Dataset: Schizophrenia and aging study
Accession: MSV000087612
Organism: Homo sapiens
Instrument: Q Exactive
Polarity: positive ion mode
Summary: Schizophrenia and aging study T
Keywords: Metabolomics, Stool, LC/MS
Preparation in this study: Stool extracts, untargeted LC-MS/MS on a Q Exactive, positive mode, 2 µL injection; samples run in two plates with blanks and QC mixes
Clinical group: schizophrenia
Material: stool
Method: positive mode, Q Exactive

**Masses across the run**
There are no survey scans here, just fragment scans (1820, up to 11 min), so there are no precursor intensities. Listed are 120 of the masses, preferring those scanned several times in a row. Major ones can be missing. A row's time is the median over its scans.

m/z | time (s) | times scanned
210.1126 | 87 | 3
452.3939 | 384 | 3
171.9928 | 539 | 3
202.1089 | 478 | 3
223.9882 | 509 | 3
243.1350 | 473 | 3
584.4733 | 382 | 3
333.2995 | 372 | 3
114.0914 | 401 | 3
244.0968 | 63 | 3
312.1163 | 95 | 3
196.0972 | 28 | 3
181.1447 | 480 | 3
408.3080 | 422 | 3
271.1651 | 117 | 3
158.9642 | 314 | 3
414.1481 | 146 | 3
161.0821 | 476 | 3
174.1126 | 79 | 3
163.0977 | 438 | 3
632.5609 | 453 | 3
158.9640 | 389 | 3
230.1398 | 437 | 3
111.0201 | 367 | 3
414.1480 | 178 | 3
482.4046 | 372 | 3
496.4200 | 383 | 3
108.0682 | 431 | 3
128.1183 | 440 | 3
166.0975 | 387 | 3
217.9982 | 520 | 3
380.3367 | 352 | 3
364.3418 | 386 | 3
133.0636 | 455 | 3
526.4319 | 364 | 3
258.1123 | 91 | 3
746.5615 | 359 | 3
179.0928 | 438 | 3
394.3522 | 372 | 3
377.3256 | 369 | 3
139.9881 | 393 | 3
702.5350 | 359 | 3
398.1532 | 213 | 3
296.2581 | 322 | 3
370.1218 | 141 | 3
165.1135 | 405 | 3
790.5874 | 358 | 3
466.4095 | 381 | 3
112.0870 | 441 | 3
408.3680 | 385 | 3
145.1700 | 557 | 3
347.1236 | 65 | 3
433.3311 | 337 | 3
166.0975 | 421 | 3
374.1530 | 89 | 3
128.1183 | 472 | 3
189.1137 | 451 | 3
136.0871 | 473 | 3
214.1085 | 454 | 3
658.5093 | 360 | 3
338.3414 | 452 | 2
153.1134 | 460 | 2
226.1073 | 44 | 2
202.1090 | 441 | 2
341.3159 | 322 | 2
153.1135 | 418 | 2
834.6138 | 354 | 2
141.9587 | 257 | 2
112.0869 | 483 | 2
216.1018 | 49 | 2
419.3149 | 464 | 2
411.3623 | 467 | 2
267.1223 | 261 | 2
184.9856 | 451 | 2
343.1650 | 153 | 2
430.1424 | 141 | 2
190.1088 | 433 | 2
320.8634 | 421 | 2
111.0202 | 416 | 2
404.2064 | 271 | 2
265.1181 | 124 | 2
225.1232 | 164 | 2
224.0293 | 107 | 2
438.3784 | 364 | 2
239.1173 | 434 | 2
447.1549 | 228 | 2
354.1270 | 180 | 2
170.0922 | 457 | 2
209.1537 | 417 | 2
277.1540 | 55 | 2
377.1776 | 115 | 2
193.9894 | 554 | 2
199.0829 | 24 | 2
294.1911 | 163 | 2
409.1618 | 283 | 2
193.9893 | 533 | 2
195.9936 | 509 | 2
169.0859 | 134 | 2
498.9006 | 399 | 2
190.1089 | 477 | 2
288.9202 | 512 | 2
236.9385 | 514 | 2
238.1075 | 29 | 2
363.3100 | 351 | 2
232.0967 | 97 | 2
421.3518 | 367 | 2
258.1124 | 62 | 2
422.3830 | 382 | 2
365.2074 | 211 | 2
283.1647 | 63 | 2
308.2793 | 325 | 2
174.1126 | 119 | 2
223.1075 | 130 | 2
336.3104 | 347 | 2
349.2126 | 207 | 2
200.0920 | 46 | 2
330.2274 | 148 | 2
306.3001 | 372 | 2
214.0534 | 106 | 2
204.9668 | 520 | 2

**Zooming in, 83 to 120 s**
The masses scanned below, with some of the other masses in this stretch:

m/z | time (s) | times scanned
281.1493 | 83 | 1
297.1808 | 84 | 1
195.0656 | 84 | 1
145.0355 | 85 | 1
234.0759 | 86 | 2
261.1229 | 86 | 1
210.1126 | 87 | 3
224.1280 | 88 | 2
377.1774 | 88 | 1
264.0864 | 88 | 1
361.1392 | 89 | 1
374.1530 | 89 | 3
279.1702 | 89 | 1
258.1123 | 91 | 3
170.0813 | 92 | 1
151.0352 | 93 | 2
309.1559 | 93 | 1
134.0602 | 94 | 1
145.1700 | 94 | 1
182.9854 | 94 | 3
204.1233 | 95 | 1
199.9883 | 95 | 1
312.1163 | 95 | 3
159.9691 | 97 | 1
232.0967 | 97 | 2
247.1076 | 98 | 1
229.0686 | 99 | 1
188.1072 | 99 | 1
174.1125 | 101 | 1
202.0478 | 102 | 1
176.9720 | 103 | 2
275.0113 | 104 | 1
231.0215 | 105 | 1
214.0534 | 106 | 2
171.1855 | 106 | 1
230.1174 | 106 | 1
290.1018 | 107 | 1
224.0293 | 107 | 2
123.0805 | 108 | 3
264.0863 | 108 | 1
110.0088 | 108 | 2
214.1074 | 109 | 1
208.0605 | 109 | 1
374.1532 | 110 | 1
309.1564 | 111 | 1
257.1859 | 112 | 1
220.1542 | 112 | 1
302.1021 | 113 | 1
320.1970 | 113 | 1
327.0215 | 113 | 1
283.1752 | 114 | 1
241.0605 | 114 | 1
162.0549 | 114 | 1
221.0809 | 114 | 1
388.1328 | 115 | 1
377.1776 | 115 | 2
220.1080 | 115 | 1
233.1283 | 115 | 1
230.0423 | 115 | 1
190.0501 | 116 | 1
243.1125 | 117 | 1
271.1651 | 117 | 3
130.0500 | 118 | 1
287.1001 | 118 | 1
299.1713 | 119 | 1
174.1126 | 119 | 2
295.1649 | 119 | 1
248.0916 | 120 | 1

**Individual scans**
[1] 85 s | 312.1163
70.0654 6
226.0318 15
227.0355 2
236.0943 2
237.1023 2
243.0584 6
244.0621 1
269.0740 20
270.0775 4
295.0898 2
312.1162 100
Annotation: Likely formula C17H17N3OS ([M+H]+, ion C17H18N3OS+). (p = 0.98).
Annotated peaks:
- m/z 312.1162 C17H18N3OS+ (precursor)
- m/z 295.0898 C17H15N2OS+
- m/z 269.0740 C15H13N2OS+
- m/z 243.0584 C13H11N2OS+
- m/z 237.1023 C15H13N2O+
- m/z 226.0318 C13H8NOS+
- m/z 70.0654 C4H8N+
Candidates for C17H17N3OS [M+H]+, with the chance of each:
- 6-piperazin-1-ylbenzo[b][1,4]benzothiazepin-2-ol, Oc1ccc2c(c1)Sc1ccccc1C(N1CCNCC1)=N2 56%
- 6-piperazin-1-ylbenzo[b][1,4]benzothiazepin-9-ol, Oc1ccc2c(c1)Sc1ccccc1N=C2N1CCNCC1 5%
- not listed 39%

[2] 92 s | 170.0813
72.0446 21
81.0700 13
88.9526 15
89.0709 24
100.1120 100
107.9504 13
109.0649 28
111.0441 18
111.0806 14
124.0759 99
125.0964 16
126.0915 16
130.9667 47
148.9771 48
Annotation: Likely formula C8H11NO3 ([M+H]+, ion C8H12NO3+). Much of the strong signal is not assigned to this ion.

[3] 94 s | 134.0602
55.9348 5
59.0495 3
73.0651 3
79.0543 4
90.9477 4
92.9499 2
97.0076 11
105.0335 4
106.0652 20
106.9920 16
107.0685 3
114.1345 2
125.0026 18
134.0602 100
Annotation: Best ion formula, uncertain: C8H8NO+.

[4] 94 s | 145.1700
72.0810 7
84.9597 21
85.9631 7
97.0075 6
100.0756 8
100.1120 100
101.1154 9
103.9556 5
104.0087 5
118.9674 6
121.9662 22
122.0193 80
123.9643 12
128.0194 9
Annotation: Likely formula C8H20N2 ([M+H]+, ion C8H21N2+). Much of the strong signal is not assigned to this ion.

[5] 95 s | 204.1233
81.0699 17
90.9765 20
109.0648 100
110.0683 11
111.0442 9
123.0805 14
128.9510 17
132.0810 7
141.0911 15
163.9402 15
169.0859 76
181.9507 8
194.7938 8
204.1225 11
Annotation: Likely formula C9H14O4 ([M+NH4]+, ion C9H18NO4+). (p = 0.96).
Annotated peaks:
- m/z 204.1225 C9H18NO4+ (precursor)
- m/z 169.0859 C9H13O3+
- m/z 141.0911 C8H13O2+
- m/z 123.0805 C8H11O+
- m/z 111.0442 C6H7O2+
- m/z 109.0648 C7H9O+
- m/z 81.0699 C6H9+
Candidates for C9H14O4 [M+NH4]+, with the chance of each:
- 1,1-Cyclopentanediacetic acid, O=C(O)CC1(CC(=O)O)CCCC1 35%
- not listed 65%

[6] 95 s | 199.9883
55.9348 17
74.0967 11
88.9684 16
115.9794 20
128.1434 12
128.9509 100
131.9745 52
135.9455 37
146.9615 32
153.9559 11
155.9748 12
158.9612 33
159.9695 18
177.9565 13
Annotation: Reads as inorganic or metal-containing ion. (p = 0.80)

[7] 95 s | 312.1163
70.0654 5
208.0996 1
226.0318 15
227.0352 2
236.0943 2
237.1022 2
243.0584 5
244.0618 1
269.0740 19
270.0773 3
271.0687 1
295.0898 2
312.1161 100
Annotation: Likely formula C17H17N3OS ([M+H]+, ion C17H18N3OS+). (p = 0.99).
Annotated peaks:
- m/z 312.1161 C17H18N3OS+ (precursor)
- m/z 295.0898 C17H15N2OS+
- m/z 269.0740 C15H13N2OS+
- m/z 243.0584 C13H11N2OS+
- m/z 237.1022 C15H13N2O+
- m/z 226.0318 C13H8NOS+
- m/z 70.0654 C4H8N+
Candidates for C17H17N3OS [M+H]+, with the chance of each:
- 6-piperazin-1-ylbenzo[b][1,4]benzothiazepin-2-ol, Oc1ccc2c(c1)Sc1ccccc1C(N1CCNCC1)=N2 56%
- 6-piperazin-1-ylbenzo[b][1,4]benzothiazepin-9-ol, Oc1ccc2c(c1)Sc1ccccc1N=C2N1CCNCC1 5%
- not listed 39%

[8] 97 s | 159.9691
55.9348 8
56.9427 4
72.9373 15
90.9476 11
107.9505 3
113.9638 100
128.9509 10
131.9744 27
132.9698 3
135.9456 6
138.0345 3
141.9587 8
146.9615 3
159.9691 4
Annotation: Reads as inorganic or metal-containing ion. (p = 0.80)

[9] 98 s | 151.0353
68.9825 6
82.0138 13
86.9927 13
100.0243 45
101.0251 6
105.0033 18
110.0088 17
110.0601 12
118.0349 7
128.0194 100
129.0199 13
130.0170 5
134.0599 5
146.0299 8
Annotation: Likely magnesium adduct ion: MgC5H7N2O2+. (p = 0.79)

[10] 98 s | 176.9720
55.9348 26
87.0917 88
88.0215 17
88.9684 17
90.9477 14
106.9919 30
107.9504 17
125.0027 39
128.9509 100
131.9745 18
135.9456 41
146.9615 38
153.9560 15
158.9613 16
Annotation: Reads as inorganic or metal-containing ion. (p = 0.80)

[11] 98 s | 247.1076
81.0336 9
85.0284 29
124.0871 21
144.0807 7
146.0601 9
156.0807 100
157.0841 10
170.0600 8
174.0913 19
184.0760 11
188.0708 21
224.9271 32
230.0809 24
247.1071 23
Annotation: Likely formula C13H14N2O3 ([M+H]+, ion C13H15N2O3+). (p = 0.88).
Annotated peaks:
- m/z 247.1071 C13H15N2O3+ (precursor)
- m/z 230.0809 C13H12NO3+
- m/z 188.0708 C11H10NO2+
- m/z 184.0760 C12H10NO+
- m/z 174.0913 C11H12NO+
- m/z 170.0600 C11H8NO+
- m/z 156.0807 C11H10N+
- m/z 146.0601 C9H8NO+
- m/z 144.0807 C10H10N+
- m/z 85.0284 C4H5O2+
- m/z 81.0336 C5H5O+
Candidates for C13H14N2O3 [M+H]+, with the chance of each:
- O=C(O)C1Cc2c([nH]c3ccccc23)C(CO)N1 28%
- N-Acetyltryptophan, CC(=O)NC(Cc1c[nH]c2ccccc12)C(=O)O 4%
- not listed 68%

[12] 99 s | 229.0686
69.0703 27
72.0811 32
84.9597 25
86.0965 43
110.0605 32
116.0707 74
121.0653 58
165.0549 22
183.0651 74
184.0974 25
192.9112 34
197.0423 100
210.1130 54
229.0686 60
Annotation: Neutral losses: CH4O to 197.0423. Small ions: 110.0605 C6H8NO+, 69.0703 C5H9+.

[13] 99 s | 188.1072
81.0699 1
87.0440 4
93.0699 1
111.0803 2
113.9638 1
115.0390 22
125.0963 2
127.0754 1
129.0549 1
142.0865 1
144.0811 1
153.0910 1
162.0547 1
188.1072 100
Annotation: Best ion formula, uncertain: C12H14NO+. This spectrum alone may not be enough to confirm it.

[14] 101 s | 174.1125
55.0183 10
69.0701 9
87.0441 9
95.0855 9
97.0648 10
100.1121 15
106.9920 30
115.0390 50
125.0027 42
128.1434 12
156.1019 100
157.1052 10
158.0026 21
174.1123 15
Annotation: Composition C8H16NO3+; not identified further. (p = 0.95).
Annotated peaks:
- m/z 174.1123 C8H16NO3+ (precursor)
- m/z 156.1019 C8H14NO2+
- m/z 115.0390 C5H7O3+
- m/z 100.1121 C6H14N+
- m/z 97.0648 C6H9O+
- m/z 95.0855 C7H11+
- m/z 87.0441 C4H7O2+
- m/z 69.0701 C5H9+
- m/z 55.0183 C3H3O+

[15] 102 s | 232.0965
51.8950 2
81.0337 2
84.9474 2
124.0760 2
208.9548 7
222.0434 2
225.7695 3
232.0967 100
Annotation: Composition C13H14NO3+; not identified further. This scan alone may not settle the call.

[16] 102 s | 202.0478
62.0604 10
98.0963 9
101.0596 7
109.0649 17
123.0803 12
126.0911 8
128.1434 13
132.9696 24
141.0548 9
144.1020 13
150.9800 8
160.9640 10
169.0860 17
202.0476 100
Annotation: Best ion formula, uncertain: C9H9NNaO3+. Another ion of the same compound would help confirm this.

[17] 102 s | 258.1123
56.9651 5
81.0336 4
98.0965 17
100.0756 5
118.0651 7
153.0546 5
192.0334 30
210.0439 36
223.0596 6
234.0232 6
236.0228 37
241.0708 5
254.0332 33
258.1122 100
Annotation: Composition C15H16NO3+; not identified further. This scan alone may not settle the call. Much of the strong signal is not assigned to this ion.

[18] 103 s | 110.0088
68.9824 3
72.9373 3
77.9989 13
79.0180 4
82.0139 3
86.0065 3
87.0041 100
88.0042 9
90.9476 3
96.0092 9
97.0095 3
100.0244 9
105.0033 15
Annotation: Likely magnesium adduct ion: MgC3H4NO2+. (p = 0.94)

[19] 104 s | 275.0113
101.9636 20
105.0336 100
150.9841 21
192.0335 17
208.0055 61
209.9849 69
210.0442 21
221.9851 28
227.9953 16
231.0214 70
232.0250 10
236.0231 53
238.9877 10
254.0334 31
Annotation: Neutral losses: CO2 to 231.0214.

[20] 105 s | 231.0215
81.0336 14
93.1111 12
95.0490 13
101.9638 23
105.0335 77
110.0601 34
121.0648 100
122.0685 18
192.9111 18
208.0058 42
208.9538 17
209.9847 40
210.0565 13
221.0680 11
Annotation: Unknown.

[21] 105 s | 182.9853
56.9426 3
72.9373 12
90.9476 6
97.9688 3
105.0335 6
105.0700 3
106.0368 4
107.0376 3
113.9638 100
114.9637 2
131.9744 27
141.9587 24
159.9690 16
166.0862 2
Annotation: Reads as inorganic or metal-containing ion. (p = 0.80)

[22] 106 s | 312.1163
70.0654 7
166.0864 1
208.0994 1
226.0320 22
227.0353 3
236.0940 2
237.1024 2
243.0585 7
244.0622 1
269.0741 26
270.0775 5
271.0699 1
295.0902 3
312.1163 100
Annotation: Likely formula C17H17N3OS ([M+H]+, ion C17H18N3OS+). (p = 0.97).
Annotated peaks:
- m/z 312.1163 C17H18N3OS+ (precursor)
- m/z 295.0902 C17H15N2OS+
- m/z 269.0741 C15H13N2OS+
- m/z 243.0585 C13H11N2OS+
- m/z 237.1024 C15H13N2O+
- m/z 226.0320 C13H8NOS+
- m/z 70.0654 C4H8N+
Candidates for C17H17N3OS [M+H]+, with the chance of each:
- 6-piperazin-1-ylbenzo[b][1,4]benzothiazepin-2-ol, Oc1ccc2c(c1)Sc1ccccc1C(N1CCNCC1)=N2 55%
- 6-piperazin-1-ylbenzo[b][1,4]benzothiazepin-9-ol, Oc1ccc2c(c1)Sc1ccccc1N=C2N1CCNCC1 5%
- not listed 40%

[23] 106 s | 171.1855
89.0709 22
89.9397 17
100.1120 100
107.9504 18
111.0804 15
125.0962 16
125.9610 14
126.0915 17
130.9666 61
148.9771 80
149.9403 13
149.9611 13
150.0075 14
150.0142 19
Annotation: Composition C10H23N2+; not identified further. This scan alone may not settle the call. Much of the strong signal is not assigned to this ion.

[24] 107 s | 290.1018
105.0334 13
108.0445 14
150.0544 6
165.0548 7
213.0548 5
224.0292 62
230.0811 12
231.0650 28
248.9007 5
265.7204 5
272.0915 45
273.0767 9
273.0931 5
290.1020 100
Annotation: Composition C15H16NO5+; not identified further. This scan alone may not settle the call. (p = 0.97).
Annotated peaks:
- m/z 290.1020 C15H16NO5+ (precursor)
- m/z 273.0767 C15H13O5+
- m/z 272.0915 C15H14NO4+
- m/z 231.0650 C13H11O4+
- m/z 230.0811 C13H12NO3+
- m/z 213.0548 C13H9O3+
- m/z 165.0548 C9H9O3+
- m/z 150.0544 C8H8NO2+
- m/z 108.0445 C6H6NO+
- m/z 105.0334 C7H5O+

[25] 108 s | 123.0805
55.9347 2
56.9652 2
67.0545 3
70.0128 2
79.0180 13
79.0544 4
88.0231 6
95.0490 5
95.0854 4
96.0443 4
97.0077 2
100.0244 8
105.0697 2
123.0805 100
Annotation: Likely formula C8H10O ([M+H]+, ion C8H11O+). (p = 0.93).
Annotated peaks:
- m/z 123.0805 C8H11O+ (precursor)
- m/z 105.0697 C8H9+
- m/z 95.0854 C7H11+
- m/z 95.0490 C6H7O+
- m/z 79.0544 C6H7+
- m/z 79.0180 C5H3O+
- m/z 67.0545 C5H7+

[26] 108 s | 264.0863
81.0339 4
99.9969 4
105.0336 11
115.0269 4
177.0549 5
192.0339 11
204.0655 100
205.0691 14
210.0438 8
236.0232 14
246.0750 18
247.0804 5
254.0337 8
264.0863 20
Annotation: Composition C13H14NO5+; not identified further. (p = 0.94).
Annotated peaks:
- m/z 264.0863 C13H14NO5+ (precursor)
- m/z 204.0655 C11H10NO3+
- m/z 177.0549 C10H9O3+
- m/z 105.0336 C7H5O+
- m/z 81.0339 C5H5O+

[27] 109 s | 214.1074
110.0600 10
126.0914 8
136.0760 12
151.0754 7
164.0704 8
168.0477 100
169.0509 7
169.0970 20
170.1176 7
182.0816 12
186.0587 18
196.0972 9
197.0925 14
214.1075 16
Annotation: Best ion formula, uncertain: C10H16NO4+.

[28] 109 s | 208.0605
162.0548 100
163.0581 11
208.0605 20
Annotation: Likely formula C10H9NO4 ([M+H]+, ion C10H10NO4+). (p = 0.92).
Annotated peaks:
- m/z 208.0605 C10H10NO4+ (precursor)
- m/z 162.0548 C9H8NO2+

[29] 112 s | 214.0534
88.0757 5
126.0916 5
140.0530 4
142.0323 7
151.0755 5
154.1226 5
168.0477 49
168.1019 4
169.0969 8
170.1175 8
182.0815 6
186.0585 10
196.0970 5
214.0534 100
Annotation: Best ion formula, uncertain: C9H12NO3S+. This scan alone may not settle the call. (p = 0.68).
Annotated peaks:
- m/z 214.0534 C9H12NO3S+ (precursor)
- m/z 186.0585 C8H12NO2S+
- m/z 182.0815 C9H12NO3+
- m/z 168.0477 C8H10NOS+
- m/z 151.0755 C9H11O2+
- m/z 142.0323 C6H8NOS+
- m/z 140.0530 C7H10NS+
- m/z 126.0916 C7H12NO+

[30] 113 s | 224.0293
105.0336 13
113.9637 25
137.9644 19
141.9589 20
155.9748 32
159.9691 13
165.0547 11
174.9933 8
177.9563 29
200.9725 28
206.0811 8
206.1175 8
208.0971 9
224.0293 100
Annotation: Reads as inorganic or metal-containing ion. (p = 0.80)

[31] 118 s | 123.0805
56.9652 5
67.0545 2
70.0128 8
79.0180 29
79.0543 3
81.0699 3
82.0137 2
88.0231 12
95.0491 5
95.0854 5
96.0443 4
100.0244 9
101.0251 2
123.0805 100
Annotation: Likely formula C8H10O ([M+H]+, ion C8H11O+). (p = 0.95).
Annotated peaks:
- m/z 123.0805 C8H11O+ (precursor)
- m/z 95.0854 C7H11+
- m/z 95.0491 C6H7O+
- m/z 81.0699 C6H9+
- m/z 79.0543 C6H7+
- m/z 79.0180 C5H3O+
- m/z 67.0545 C5H7+

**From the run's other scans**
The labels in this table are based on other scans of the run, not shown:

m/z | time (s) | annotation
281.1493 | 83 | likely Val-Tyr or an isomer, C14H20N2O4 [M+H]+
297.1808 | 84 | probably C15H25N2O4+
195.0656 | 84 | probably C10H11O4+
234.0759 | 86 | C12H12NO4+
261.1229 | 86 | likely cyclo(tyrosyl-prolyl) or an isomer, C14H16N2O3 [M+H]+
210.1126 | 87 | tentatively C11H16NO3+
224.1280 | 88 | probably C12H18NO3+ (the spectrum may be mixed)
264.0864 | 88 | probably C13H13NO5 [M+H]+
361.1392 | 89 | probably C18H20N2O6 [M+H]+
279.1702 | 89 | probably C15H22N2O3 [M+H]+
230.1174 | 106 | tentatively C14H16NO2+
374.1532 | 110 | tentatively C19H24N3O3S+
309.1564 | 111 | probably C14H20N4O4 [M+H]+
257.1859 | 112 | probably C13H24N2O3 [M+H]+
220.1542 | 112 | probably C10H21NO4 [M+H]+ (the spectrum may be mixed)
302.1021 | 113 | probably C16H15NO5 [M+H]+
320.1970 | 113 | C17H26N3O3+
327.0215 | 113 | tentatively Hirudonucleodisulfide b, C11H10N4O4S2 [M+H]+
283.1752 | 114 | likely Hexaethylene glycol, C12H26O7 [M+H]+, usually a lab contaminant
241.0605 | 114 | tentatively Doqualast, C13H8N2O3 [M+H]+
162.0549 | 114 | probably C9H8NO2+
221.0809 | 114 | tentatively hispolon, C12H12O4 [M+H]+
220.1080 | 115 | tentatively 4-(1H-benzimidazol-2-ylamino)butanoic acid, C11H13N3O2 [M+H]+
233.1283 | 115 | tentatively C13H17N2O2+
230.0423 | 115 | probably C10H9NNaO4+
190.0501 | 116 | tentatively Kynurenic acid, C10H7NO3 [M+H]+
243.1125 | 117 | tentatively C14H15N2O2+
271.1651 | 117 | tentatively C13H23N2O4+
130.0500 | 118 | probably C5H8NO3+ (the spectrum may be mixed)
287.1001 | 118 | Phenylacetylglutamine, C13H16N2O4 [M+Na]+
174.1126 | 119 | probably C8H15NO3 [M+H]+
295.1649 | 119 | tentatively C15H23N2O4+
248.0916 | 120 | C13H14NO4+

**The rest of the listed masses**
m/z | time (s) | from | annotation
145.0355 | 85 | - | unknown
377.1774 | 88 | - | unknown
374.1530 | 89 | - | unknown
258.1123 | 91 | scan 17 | probably C15H16NO3+ (the spectrum may be mixed)
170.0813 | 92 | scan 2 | probably C8H11NO3 [M+H]+ (the spectrum may be mixed)
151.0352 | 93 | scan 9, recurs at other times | probably a magnesium adduct ion (perhaps background, or a peak's tail)
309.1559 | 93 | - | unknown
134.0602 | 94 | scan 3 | tentatively C8H8NO+
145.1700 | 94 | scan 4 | probably C8H20N2 [M+H]+ (the spectrum may be mixed)
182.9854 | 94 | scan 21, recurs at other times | probably an inorganic or metal-containing ion (perhaps background, or a peak's tail)
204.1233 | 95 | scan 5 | probably C9H14O4 [M+NH4]+
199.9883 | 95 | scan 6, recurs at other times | probably an inorganic or metal-containing ion (perhaps background, or a peak's tail)
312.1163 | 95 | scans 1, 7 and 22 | probably C17H17N3OS [M+H]+
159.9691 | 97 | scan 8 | probably an inorganic or metal-containing ion
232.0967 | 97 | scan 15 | probably C13H14NO3+
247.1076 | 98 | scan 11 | probably C13H14N2O3 [M+H]+
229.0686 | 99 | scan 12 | unknown
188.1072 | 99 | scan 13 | tentatively C12H14NO+
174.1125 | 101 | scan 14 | C8H16NO3+
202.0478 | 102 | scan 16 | tentatively C9H9NNaO3+
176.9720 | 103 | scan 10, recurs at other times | probably an inorganic or metal-containing ion (perhaps background, or a peak's tail)
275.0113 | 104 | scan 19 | unknown
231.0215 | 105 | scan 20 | unknown
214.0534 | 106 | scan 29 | tentatively C9H12NO3S+
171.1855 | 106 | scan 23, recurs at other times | probably C10H23N2+ (the spectrum may be mixed) (perhaps background, or a peak's tail)
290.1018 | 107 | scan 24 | probably C15H16NO5+
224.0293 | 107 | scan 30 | probably an inorganic or metal-containing ion
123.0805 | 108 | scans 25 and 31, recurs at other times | probably C8H10O [M+H]+ (perhaps background, or a peak's tail)
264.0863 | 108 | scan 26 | C13H14NO5+
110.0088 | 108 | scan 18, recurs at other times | probably a magnesium adduct ion (perhaps background, or a peak's tail)
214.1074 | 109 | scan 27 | tentatively C10H16NO4+
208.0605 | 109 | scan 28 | probably C10H9NO4 [M+H]+
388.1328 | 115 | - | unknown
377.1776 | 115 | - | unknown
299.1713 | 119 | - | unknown